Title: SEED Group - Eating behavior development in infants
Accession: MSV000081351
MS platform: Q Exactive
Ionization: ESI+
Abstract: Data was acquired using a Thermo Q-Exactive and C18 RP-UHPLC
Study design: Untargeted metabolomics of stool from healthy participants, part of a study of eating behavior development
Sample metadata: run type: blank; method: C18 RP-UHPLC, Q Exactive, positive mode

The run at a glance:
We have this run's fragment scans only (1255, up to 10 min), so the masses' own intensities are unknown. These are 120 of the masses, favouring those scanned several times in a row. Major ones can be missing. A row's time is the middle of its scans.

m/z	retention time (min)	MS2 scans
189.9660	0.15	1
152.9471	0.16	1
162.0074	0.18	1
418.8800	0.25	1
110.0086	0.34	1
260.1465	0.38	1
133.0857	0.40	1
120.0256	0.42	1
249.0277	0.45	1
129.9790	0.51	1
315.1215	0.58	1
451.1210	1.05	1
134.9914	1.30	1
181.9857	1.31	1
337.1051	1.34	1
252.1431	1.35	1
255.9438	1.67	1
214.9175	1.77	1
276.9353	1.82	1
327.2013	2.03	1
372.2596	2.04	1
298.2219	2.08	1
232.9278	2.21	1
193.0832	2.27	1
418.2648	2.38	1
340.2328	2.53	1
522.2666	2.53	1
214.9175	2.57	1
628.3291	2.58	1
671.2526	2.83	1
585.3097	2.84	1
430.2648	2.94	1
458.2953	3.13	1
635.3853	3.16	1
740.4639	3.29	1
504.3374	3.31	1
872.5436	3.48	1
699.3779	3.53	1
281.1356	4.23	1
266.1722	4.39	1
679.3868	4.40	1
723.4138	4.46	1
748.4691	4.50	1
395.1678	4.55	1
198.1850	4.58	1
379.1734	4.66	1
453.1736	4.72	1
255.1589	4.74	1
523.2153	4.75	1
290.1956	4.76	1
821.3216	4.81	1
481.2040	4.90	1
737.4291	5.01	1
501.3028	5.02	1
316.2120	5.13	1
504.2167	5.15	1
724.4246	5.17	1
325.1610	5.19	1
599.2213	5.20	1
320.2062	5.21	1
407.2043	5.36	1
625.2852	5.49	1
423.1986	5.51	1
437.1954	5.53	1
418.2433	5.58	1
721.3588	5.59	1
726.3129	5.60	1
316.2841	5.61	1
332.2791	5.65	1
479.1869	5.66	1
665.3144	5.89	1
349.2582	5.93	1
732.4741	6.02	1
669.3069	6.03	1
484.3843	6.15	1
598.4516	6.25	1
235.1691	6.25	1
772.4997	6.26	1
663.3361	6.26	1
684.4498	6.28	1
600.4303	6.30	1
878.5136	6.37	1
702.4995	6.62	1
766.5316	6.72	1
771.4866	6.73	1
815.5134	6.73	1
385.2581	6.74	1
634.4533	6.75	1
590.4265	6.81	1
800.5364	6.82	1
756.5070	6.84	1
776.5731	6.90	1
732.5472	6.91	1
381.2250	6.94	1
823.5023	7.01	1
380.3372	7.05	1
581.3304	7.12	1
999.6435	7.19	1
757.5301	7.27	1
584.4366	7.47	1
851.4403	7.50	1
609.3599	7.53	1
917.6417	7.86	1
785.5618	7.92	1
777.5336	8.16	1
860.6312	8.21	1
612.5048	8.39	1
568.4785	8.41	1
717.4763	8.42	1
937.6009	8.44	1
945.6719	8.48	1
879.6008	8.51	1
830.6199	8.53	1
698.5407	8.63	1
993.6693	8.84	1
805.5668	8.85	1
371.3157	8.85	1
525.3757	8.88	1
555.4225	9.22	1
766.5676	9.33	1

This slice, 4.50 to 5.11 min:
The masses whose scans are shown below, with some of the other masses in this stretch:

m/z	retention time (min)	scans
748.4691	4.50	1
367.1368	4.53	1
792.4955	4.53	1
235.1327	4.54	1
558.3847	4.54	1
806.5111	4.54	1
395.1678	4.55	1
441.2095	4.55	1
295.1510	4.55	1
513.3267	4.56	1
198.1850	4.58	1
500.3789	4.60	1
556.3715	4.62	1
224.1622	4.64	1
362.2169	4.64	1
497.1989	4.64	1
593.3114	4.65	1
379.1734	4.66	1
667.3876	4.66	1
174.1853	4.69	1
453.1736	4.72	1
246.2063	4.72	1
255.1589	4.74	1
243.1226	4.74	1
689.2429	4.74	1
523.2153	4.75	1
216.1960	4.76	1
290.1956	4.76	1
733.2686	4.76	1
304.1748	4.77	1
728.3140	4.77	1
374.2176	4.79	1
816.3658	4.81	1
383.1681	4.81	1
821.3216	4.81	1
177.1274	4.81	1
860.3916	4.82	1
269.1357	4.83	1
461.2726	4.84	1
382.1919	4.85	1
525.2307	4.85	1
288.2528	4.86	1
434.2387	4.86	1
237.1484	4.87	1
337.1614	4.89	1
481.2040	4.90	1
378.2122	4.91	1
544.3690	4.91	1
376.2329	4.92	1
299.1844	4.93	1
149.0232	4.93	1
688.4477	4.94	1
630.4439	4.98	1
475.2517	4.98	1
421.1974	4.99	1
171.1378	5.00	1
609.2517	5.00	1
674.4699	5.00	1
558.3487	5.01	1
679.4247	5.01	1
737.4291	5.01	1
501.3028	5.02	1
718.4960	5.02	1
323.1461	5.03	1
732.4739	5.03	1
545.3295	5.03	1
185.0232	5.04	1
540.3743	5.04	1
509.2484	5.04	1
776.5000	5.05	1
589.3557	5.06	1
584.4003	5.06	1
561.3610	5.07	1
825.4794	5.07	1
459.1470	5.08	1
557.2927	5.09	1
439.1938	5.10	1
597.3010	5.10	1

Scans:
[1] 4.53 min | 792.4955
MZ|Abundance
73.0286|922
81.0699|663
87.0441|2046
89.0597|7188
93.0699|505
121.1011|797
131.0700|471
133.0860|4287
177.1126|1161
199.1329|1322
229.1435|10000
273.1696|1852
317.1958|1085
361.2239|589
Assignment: Ion C36H74NO17+, likely [M+NH4]+ of C36H70O17; structure open.
Candidates for C36H70O17 [M+NH4]+, with the chance of each: O=C(O)CCCCCCCCC(=O)OCCOCCOCCOCCOCCOCCOCCOCCOCCOCCOCCOCCOCCO (in silico): 10%; other: 90%
Annotated peaks: 73.0286 C3H5O2+; 81.0699 C6H9+; 87.0441 C4H7O2+; 89.0597 C4H9O2+; 93.0699 C7H9+; 121.1011 C9H13+; 131.0700 C6H11O3+; 199.1329 C11H19O3+; 229.1435 C12H21O4+; 273.1696 C14H25O5+; 317.1958 C16H29O6+; 361.2239 C18H33O7+

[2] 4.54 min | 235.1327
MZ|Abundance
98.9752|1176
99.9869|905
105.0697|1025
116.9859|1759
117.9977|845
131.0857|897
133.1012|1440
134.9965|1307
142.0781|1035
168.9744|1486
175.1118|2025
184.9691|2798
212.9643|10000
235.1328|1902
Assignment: Composition C14H19O3+; not identified further. Much of the strong signal is not assigned to this ion.

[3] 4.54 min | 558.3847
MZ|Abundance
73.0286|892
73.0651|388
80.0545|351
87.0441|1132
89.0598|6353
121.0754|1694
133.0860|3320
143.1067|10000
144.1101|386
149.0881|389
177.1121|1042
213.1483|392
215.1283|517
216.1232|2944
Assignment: Composition C26H56NO11+; not identified further. A better scan would help confirm this.
Annotated peaks: 73.0286 C3H5O2+; 87.0441 C4H7O2+; 89.0598 C4H9O2+; 143.1067 C8H15O2+; 215.1283 C11H19O4+; 216.1232 C10H18NO4+

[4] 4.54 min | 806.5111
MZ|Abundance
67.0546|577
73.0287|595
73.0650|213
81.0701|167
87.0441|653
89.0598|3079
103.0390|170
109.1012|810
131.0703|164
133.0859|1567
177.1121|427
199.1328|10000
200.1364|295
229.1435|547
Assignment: Fragments with one fitting formula: 109.1012 C8H13+, 89.0598 C4H9O2+, 87.0441 C4H7O2+, 73.0287 C3H5O2+, 67.0546 C5H7+. Possible markers: 89.0598 (polyethylene glycol unit).

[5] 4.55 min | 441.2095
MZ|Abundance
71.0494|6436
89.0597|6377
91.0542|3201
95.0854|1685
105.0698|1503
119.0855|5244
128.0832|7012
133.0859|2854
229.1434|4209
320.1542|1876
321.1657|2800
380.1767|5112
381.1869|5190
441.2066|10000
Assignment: Fragments with one fitting formula: 119.0855 C9H11+, 105.0698 C8H9+, 95.0854 C7H11+, 91.0542 C7H7+, 89.0597 C4H9O2+, 71.0494 C4H7O+. Possible markers: 91.0542 (benzyl or tropylium), 89.0597 (polyethylene glycol unit).

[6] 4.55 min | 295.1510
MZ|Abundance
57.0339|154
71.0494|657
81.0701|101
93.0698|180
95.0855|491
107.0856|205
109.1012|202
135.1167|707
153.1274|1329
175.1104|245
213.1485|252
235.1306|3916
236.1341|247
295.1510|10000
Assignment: Best ion formula, uncertain: C14H24NaO5+. Another ion of the same compound would help confirm this.
Annotated peaks: 71.0494 C4H7O+; 93.0698 C7H9+; 95.0855 C7H11+; 107.0856 C8H11+; 109.1012 C8H13+; 135.1167 C10H15+; 153.1274 C10H17O+; 213.1485 C12H21O3+ (loss of C2H3NaO2); 235.1306 C12H20NaO3+ (loss of C2H4O2); 295.1510 precursor

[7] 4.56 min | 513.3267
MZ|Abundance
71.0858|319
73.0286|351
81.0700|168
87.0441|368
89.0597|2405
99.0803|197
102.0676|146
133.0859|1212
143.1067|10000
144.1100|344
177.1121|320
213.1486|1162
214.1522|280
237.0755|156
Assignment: Tentatively CCCCCC(=O)OCCOCCOCCOCCOCCOCCOCCOCCOCCO (C24H48O11, [M+H]+).
Candidates for C24H48O11 [M+H]+, with the chance of each: CCCCCC(=O)OCCOCCOCCOCCOCCOCCOCCOCCOCCO: 57%; other: 43%
Annotated peaks: 89.0597 C4H9O2+; 143.1067 C8H15O2+; 213.1486 C12H21O3+

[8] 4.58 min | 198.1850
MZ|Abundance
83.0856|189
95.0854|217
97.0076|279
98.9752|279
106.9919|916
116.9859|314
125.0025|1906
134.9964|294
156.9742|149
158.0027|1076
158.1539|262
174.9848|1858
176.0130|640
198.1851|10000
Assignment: Best ion formula, uncertain: C12H24NO+.

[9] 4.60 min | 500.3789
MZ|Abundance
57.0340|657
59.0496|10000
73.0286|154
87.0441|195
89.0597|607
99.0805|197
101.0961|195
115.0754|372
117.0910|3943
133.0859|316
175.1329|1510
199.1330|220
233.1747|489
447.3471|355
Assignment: Likely PPG (8), CC(O)COC(C)COC(C)COC(C)COC(C)COC(C)COC(C)COC(C)CO (C24H50O9, [M+NH4]+).
Candidates for C24H50O9 [M+NH4]+, with the chance of each: PPG (8), CC(O)COC(C)COC(C)COC(C)COC(C)COC(C)COC(C)COC(C)CO: 72%; CC(O)COC(C)COC(C)COC(C)COCC(C)OCC(C)OCC(C)OCC(C)O: 6%; other: 22%
Annotated peaks: 57.0340 C3H5O+; 59.0496 C3H7O+; 89.0597 C4H9O2+; 117.0910 C6H13O2+; 175.1329 C9H19O3+; 233.1747 C12H25O4+

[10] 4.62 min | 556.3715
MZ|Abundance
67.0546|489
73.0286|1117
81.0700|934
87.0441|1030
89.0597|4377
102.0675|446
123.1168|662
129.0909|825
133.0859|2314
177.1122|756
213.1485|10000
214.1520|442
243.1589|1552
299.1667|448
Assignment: Fragments with one fitting formula: 129.0909 C7H13O2+, 123.1168 C9H15+, 89.0597 C4H9O2+, 87.0441 C4H7O2+, 81.0700 C6H9+, 73.0286 C3H5O2+. Possible markers: 89.0597 (polyethylene glycol unit).

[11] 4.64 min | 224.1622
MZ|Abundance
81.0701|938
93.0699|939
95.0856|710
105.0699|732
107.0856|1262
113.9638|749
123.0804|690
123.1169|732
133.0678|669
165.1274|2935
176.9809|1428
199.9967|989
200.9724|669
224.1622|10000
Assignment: Ion C11H23NNaO2+, likely [M+Na]+ of C11H23NO2; structure open. Another ion of the same compound would help confirm this.
Annotated peaks: 81.0701 C6H9+; 93.0699 C7H9+; 95.0856 C7H11+; 105.0699 C8H9+; 107.0856 C8H11+; 123.0804 C8H11O+; 123.1169 C9H15+; 165.1274 C11H17O+; 224.1622 precursor

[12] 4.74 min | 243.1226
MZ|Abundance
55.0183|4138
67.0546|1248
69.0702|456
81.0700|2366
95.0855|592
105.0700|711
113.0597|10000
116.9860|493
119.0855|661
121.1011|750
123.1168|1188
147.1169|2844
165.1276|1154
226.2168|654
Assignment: Ion C12H19O5+, likely [M+H]+ of C12H18O5; structure open.
Candidates for C12H18O5 [M+H]+, with the chance of each: 2-(1-prop-2-enoyloxypropan-2-yloxy)propyl prop-2-enoate, C=CC(=O)OCC(C)OC(C)COC(=O)C=C: 4%; dipropylene glycol diacrylate, C=CC(=O)OC(CC)OC(CC)OC(=O)C=C: 4%; 1-(2-prop-2-enoyloxypropoxy)propan-2-yl prop-2-enoate, C=CC(=O)OC(C)COCC(C)OC(=O)C=C: 4%; 2-(2-prop-2-enoyloxypropoxy)propyl prop-2-enoate, C=CC(=O)OCC(C)OCC(C)OC(=O)C=C: 3%; other: 85%
Annotated peaks: 55.0183 C3H3O+; 67.0546 C5H7+; 69.0702 C5H9+; 81.0700 C6H9+; 95.0855 C7H11+; 105.0700 C8H9+; 113.0597 C6H9O2+; 119.0855 C9H11+; 121.1011 C9H13+; 123.1168 C9H15+; 147.1169 C11H15+ (loss of CH4O5); 165.1276 C11H17O+ (loss of CH2O4)

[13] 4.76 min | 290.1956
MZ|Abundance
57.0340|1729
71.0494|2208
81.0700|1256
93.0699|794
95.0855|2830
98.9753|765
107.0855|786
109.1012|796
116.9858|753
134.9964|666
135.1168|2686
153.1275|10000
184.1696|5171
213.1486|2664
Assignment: Composition C14H28NO5+; not identified further.
Annotated peaks: 57.0340 C3H5O+; 71.0494 C4H7O+; 81.0700 C6H9+; 93.0699 C7H9+; 95.0855 C7H11+; 107.0855 C8H11+; 109.1012 C8H13+; 135.1168 C10H15+; 153.1275 C10H17O+; 184.1696 C11H22NO+; 213.1486 C12H21O3+ (loss of C2H7NO2)

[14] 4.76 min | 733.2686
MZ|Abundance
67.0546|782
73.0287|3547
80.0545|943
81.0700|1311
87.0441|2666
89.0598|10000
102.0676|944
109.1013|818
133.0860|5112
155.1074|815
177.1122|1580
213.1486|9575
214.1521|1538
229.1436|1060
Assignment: Ion C34H46NaO16+, likely [M+Na]+ of C34H46O16; structure open. Another ion of the same compound would help confirm this.
Annotated peaks: 67.0546 C5H7+; 73.0287 C3H5O2+; 81.0700 C6H9+; 87.0441 C4H7O2+; 89.0598 C4H9O2+; 109.1013 C8H13+; 155.1074 C9H15O2+; 213.1486 C12H21O3+; 229.1436 C12H21O4+

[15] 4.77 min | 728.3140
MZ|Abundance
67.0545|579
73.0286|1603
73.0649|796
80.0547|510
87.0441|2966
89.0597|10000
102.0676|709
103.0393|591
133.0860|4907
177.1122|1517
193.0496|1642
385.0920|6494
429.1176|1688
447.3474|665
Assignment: Elutes with scan 14, and the two masses fit one molecule, C34H46O16, as [M+Na]+ there and [M+NH4]+ here. The ion is then C34H50NO16+.
Annotated peaks: 67.0545 C5H7+; 73.0286 C3H5O2+; 73.0649 C4H9O+; 87.0441 C4H7O2+; 89.0597 C4H9O2+; 103.0393 C4H7O3+; 193.0496 C10H9O4+; 385.0920 C20H17O8+; 447.3474 C28H47O4+

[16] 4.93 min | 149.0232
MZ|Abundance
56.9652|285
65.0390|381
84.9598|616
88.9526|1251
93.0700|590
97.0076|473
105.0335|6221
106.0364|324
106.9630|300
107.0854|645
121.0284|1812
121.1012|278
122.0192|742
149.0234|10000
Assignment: Composition C8H5O3+; not identified further.
Annotated peaks: 65.0390 C5H5+ (loss of C3O3); 105.0335 C7H5O+ (loss of CO2); 121.0284 C7H5O2+ (loss of CO); 149.0234 precursor

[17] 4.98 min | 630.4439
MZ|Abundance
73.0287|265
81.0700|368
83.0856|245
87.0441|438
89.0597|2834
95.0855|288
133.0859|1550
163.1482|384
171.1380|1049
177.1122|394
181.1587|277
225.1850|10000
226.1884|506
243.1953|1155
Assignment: Ion C30H64NO12+, likely [M+NH4]+ of C30H60O12; structure open.
Annotated peaks: 87.0441 C4H7O2+; 89.0597 C4H9O2+; 171.1380 C10H19O2+; 225.1850 C14H25O2+; 243.1953 C14H27O3+

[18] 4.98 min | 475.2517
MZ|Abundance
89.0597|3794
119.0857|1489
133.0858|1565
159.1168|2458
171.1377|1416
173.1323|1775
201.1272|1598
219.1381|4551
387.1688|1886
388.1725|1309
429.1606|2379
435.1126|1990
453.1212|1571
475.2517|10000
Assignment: Best ion formula, uncertain: C21H40NaO10+. Another ion of the same compound would help confirm this.
Annotated peaks: 89.0597 C4H9O2+; 119.0857 C9H11+; 159.1168 C12H15+; 171.1377 C10H19O2+; 173.1323 C13H17+; 201.1272 C14H17O+; 219.1381 C14H19O2+; 475.2517 precursor

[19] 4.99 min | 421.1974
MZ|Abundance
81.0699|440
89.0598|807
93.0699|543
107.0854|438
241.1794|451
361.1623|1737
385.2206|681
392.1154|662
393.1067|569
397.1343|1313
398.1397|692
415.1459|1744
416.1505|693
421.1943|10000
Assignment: Mass differences fit HCl to 385.2206. Fragments with one fitting formula: 107.0854 C8H11+, 93.0699 C7H9+, 89.0598 C4H9O2+, 81.0699 C6H9+. Possible markers: 89.0598 (polyethylene glycol unit).

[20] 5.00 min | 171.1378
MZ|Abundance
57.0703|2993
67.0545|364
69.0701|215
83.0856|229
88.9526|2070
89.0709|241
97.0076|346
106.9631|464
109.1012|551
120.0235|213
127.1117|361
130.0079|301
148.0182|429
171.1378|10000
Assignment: Composition C10H19O2+; not identified further. May be an in-source fragment.
Annotated peaks: 57.0703 C4H9+; 67.0545 C5H7+; 69.0701 C5H9+; 83.0856 C6H11+ (loss of C4H8O2); 109.1012 C8H13+ (loss of C2H6O2); 127.1117 C8H15O+ (loss of C2H4O); 171.1378 precursor

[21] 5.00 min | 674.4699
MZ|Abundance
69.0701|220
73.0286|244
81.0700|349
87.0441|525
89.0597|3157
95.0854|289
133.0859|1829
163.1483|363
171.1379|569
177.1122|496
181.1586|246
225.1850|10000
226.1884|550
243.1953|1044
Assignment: Ion C32H68NO13+, likely [M+NH4]+ of C32H64O13; structure open. Class: Fatty Acyls.
Candidates for C32H64O13 [M+NH4]+, with the chance of each: O=C(CCCCCCCCCCCO)OCCOCCOCCOCCOCCOCCOCCOCCOCCOCCO (in silico): 12%; O=C(O)CCCCCCCCCCCOCCOCCOCCOCCOCCOCCOCCOCCOCCOCCO (in silico): 3%; other: 85%
Annotated peaks: 87.0441 C4H7O2+; 89.0597 C4H9O2+; 171.1379 C10H19O2+; 225.1850 C14H25O2+; 243.1953 C14H27O3+

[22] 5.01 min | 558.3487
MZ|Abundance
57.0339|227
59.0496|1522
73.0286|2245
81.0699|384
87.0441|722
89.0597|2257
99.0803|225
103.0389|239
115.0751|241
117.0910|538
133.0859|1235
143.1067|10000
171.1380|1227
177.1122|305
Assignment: Best ion formula, uncertain: C25H52NO12+. Class: Carboxylic acids and derivatives.
Annotated peaks: 59.0496 C3H7O+; 73.0286 C3H5O2+; 87.0441 C4H7O2+; 89.0597 C4H9O2+; 117.0910 C6H13O2+; 143.1067 C8H15O2+; 171.1380 C10H19O2+

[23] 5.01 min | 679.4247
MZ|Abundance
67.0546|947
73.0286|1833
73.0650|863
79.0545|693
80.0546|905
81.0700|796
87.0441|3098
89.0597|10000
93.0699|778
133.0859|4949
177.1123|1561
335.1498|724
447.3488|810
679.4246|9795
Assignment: Comes out with scan 21, and the two masses fit one molecule, C32H64O13, as [M+NH4]+ there and [M+Na]+ here. That would make the ion C32H64NaO13+.
Annotated peaks: 67.0546 C5H7+; 73.0286 C3H5O2+; 73.0650 C4H9O+; 79.0545 C6H7+; 81.0700 C6H9+; 87.0441 C4H7O2+; 89.0597 C4H9O2+; 93.0699 C7H9+; 335.1498 C18H23O6+; 679.4246 precursor

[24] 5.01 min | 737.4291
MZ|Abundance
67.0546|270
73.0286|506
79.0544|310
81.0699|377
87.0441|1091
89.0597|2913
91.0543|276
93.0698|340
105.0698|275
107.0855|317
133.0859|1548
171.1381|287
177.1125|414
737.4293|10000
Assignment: Fragments with one fitting formula: 171.1381 C10H19O2+, 107.0855 C8H11+, 105.0698 C8H9+, 93.0698 C7H9+, 91.0543 C7H7+, 89.0597 C4H9O2+, 87.0441 C4H7O2+, 81.0699 C6H9+, 79.0544 C6H7+, 73.0286 C3H5O2+, 67.0546 C5H7+. Possible markers: 89.0597 (polyethylene glycol unit). Formula candidates: C36H65O15+, score 0.16.

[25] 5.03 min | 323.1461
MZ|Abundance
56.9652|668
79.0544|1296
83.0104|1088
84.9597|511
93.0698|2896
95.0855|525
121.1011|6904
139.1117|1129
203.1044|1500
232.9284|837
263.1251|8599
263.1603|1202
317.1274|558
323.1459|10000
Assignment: Ion C15H24NaO6+, likely [M+Na]+ of C15H24O6; structure open.
Annotated peaks: 79.0544 C6H7+; 83.0104 C2H4NaO2+; 93.0698 C7H9+; 95.0855 C7H11+; 121.1011 C9H13+; 139.1117 C9H15O+; 203.1044 C11H16NaO2+; 263.1251 C13H20NaO4+ (loss of C2H4O2); 323.1459 precursor

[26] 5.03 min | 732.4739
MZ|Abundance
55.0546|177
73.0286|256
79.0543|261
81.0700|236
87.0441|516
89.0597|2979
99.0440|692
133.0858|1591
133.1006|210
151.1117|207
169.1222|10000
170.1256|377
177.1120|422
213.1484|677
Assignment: Fragments with one fitting formula: 99.0440 C5H7O2+, 89.0597 C4H9O2+, 87.0441 C4H7O2+. Possible markers: 89.0597 (polyethylene glycol unit). Formula candidates: C34H70NO15+, score 0.45.

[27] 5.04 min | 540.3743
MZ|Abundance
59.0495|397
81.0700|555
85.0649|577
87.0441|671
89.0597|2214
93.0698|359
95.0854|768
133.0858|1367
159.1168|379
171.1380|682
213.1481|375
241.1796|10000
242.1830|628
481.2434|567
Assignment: Ion C26H54NO10+, likely [M+NH4]+ of C26H50O10; structure open.
Annotated peaks: 81.0700 C6H9+; 85.0649 C5H9O+; 87.0441 C4H7O2+; 89.0597 C4H9O2+; 95.0854 C7H11+; 171.1380 C10H19O2+; 241.1796 C14H25O3+

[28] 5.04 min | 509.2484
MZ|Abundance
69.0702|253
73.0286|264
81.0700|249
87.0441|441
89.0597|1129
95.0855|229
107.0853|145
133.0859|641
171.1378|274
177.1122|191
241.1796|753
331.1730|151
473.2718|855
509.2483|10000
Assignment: Mass differences fit HCl to 473.2718. Fragments with one fitting formula: 107.0853 C8H11+, 95.0855 C7H11+, 89.0597 C4H9O2+, 87.0441 C4H7O2+, 81.0700 C6H9+, 73.0286 C3H5O2+, 69.0702 C5H9+. Possible markers: 89.0597 (polyethylene glycol unit).

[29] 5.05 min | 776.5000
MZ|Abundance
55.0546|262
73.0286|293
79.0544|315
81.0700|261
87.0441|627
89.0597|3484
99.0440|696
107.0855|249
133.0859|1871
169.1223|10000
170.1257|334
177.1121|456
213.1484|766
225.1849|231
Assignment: [M+NH4]+ of C36H70O16; a weak lead is O=C(CCCCCCCCCCC(=O)OCCOCCOCCOCCOCCOCCO)OCCOCCOCCOCCOCCOCCO or something close to it.
Annotated peaks: 87.0441 C4H7O2+; 89.0597 C4H9O2+; 99.0440 C5H7O2+; 169.1223 C10H17O2+; 213.1484 C12H21O3+

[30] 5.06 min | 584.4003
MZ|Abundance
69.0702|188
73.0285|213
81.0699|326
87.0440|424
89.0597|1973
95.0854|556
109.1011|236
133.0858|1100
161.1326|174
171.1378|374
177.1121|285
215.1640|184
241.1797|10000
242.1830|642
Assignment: Ion C28H58NO11+, likely [M+NH4]+ of C28H54O11; structure open.
Annotated peaks: 87.0440 C4H7O2+; 89.0597 C4H9O2+; 95.0854 C7H11+; 241.1797 C14H25O3+

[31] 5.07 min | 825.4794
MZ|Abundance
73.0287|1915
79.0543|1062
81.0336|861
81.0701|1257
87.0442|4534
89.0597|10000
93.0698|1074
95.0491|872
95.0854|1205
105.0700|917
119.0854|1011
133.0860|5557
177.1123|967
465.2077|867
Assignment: Fragments with one fitting formula: 119.0854 C9H11+, 105.0700 C8H9+, 95.0854 C7H11+, 95.0491 C6H7O+, 93.0698 C7H9+, 89.0597 C4H9O2+, 87.0442 C4H7O2+, 81.0701 C6H9+, 81.0336 C5H5O+, 79.0543 C6H7+, 73.0287 C3H5O2+. Possible markers: 89.0597 (polyethylene glycol unit).

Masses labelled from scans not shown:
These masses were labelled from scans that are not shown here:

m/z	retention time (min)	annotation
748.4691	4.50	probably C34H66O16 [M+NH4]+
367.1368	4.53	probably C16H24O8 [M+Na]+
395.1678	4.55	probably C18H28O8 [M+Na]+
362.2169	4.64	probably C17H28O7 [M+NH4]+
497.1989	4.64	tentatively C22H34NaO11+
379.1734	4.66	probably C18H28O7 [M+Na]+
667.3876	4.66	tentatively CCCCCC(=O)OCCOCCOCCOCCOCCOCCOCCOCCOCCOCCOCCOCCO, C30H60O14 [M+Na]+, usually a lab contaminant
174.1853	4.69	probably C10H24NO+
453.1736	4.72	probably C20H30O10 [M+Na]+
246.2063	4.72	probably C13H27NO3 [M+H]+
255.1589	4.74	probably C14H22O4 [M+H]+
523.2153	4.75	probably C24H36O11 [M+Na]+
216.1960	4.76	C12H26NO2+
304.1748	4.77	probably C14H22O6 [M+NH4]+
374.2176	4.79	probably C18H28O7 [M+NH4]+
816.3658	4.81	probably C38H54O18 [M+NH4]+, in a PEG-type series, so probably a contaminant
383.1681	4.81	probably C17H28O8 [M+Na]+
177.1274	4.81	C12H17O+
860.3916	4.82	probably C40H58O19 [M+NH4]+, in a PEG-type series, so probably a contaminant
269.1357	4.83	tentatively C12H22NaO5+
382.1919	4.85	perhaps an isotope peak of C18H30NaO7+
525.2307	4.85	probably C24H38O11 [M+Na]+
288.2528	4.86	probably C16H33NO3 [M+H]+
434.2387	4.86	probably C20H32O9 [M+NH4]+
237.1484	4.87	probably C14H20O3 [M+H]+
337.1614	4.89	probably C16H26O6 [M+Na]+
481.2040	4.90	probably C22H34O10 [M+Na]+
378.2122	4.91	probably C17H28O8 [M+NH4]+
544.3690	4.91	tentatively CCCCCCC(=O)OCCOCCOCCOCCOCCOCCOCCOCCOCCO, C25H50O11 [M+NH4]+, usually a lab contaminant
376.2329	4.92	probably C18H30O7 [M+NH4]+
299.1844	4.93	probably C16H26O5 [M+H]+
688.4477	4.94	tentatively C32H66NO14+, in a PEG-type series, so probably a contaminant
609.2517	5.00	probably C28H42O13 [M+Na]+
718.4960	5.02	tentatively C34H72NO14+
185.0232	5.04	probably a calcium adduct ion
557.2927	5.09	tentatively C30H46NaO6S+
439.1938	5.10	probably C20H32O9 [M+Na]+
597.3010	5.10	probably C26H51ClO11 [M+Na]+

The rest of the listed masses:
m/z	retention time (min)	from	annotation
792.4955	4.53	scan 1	probably C36H70O17 [M+NH4]+
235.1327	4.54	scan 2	probably C14H19O3+ (the spectrum may be mixed)
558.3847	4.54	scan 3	probably C26H56NO11+
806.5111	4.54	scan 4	unknown
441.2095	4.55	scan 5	unknown
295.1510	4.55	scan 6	tentatively C14H24NaO5+
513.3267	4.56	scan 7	tentatively CCCCCC(=O)OCCOCCOCCOCCOCCOCCOCCOCCOCCO, C24H48O11 [M+H]+, usually a lab contaminant
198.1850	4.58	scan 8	tentatively C12H24NO+
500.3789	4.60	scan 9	likely PPG (8), C24H50O9 [M+NH4]+, usually a lab contaminant
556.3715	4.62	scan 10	unknown
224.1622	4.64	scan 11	probably C11H23NO2 [M+Na]+
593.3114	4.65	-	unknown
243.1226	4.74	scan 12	probably C12H18O5 [M+H]+
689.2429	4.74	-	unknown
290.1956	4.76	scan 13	C14H28NO5+
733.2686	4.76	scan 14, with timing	probably [M+Na]+ of the molecule that gives 728.3140 (C34H46O16), in a PEG-type series, so probably a contaminant
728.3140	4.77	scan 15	probably C34H46O16 [M+NH4]+, in a PEG-type series, so probably a contaminant
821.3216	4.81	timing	probably [M+Na]+ of the molecule that gives 816.3658 (C38H54O18), in a PEG-type series, so probably a contaminant
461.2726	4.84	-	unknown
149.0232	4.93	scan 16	C8H5O3+
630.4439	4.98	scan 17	probably C30H60O12 [M+NH4]+
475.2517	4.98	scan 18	tentatively C21H40NaO10+
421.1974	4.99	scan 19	unknown
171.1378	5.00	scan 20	C10H19O2+
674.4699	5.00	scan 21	probably C32H64O13 [M+NH4]+
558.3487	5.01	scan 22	tentatively C25H52NO12+
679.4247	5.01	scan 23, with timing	probably [M+Na]+ of the molecule that gives 674.4699 (C32H64O13)
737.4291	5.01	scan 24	unknown
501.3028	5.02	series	likely an ethoxylated polymer, one of a series with steps of C2H4O
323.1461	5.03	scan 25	probably C15H24O6 [M+Na]+
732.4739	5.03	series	likely an ethoxylated polymer, one of a series with steps of C2H4O
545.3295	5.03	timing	probably [M+Na]+ of the molecule that gives 540.3743 (C26H50O10), in a PEG-type series, so probably a contaminant
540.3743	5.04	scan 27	probably C26H50O10 [M+NH4]+, in a PEG-type series, so probably a contaminant
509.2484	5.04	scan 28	unknown
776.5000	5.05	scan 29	tentatively O=C(CCCCCCCCCCC(=O)OCCOCCOCCOCCOCCOCCO)OCCOCCOCCOCCOCCOCCO or an isomer, C36H70O16 [M+NH4]+, usually a lab contaminant
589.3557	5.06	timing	probably [M+Na]+ of the molecule that gives 584.4003 (C28H54O11), in a PEG-type series, so probably a contaminant
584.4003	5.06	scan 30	probably C28H54O11 [M+NH4]+, in a PEG-type series, so probably a contaminant
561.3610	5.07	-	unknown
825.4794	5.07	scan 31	unknown
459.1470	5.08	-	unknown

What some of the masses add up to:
- At 4.77 min, 2 masses probably come from one molecule, C34H46O16, in a PEG-type series, so probably a contaminant: 728.3140 [M+NH4]+ and 733.2686 [M+Na]+.
- At 4.81 min, 2 masses probably come from one molecule, C38H54O18, in a PEG-type series, so probably a contaminant: 816.3658 [M+NH4]+ and 821.3216 [M+Na]+.
- At 5.00 min, 2 masses probably come from one molecule, C32H64O13: 674.4699 [M+NH4]+ and 679.4247 [M+Na]+.
- At 5.04 min, 2 masses probably come from one molecule, C26H50O10, in a PEG-type series, so probably a contaminant: 540.3743 [M+NH4]+ and 545.3295 [M+Na]+.
- At 5.06 min, 2 masses probably come from one molecule, C28H54O11, in a PEG-type series, so probably a contaminant: 584.4003 [M+NH4]+ and 589.3557 [M+Na]+.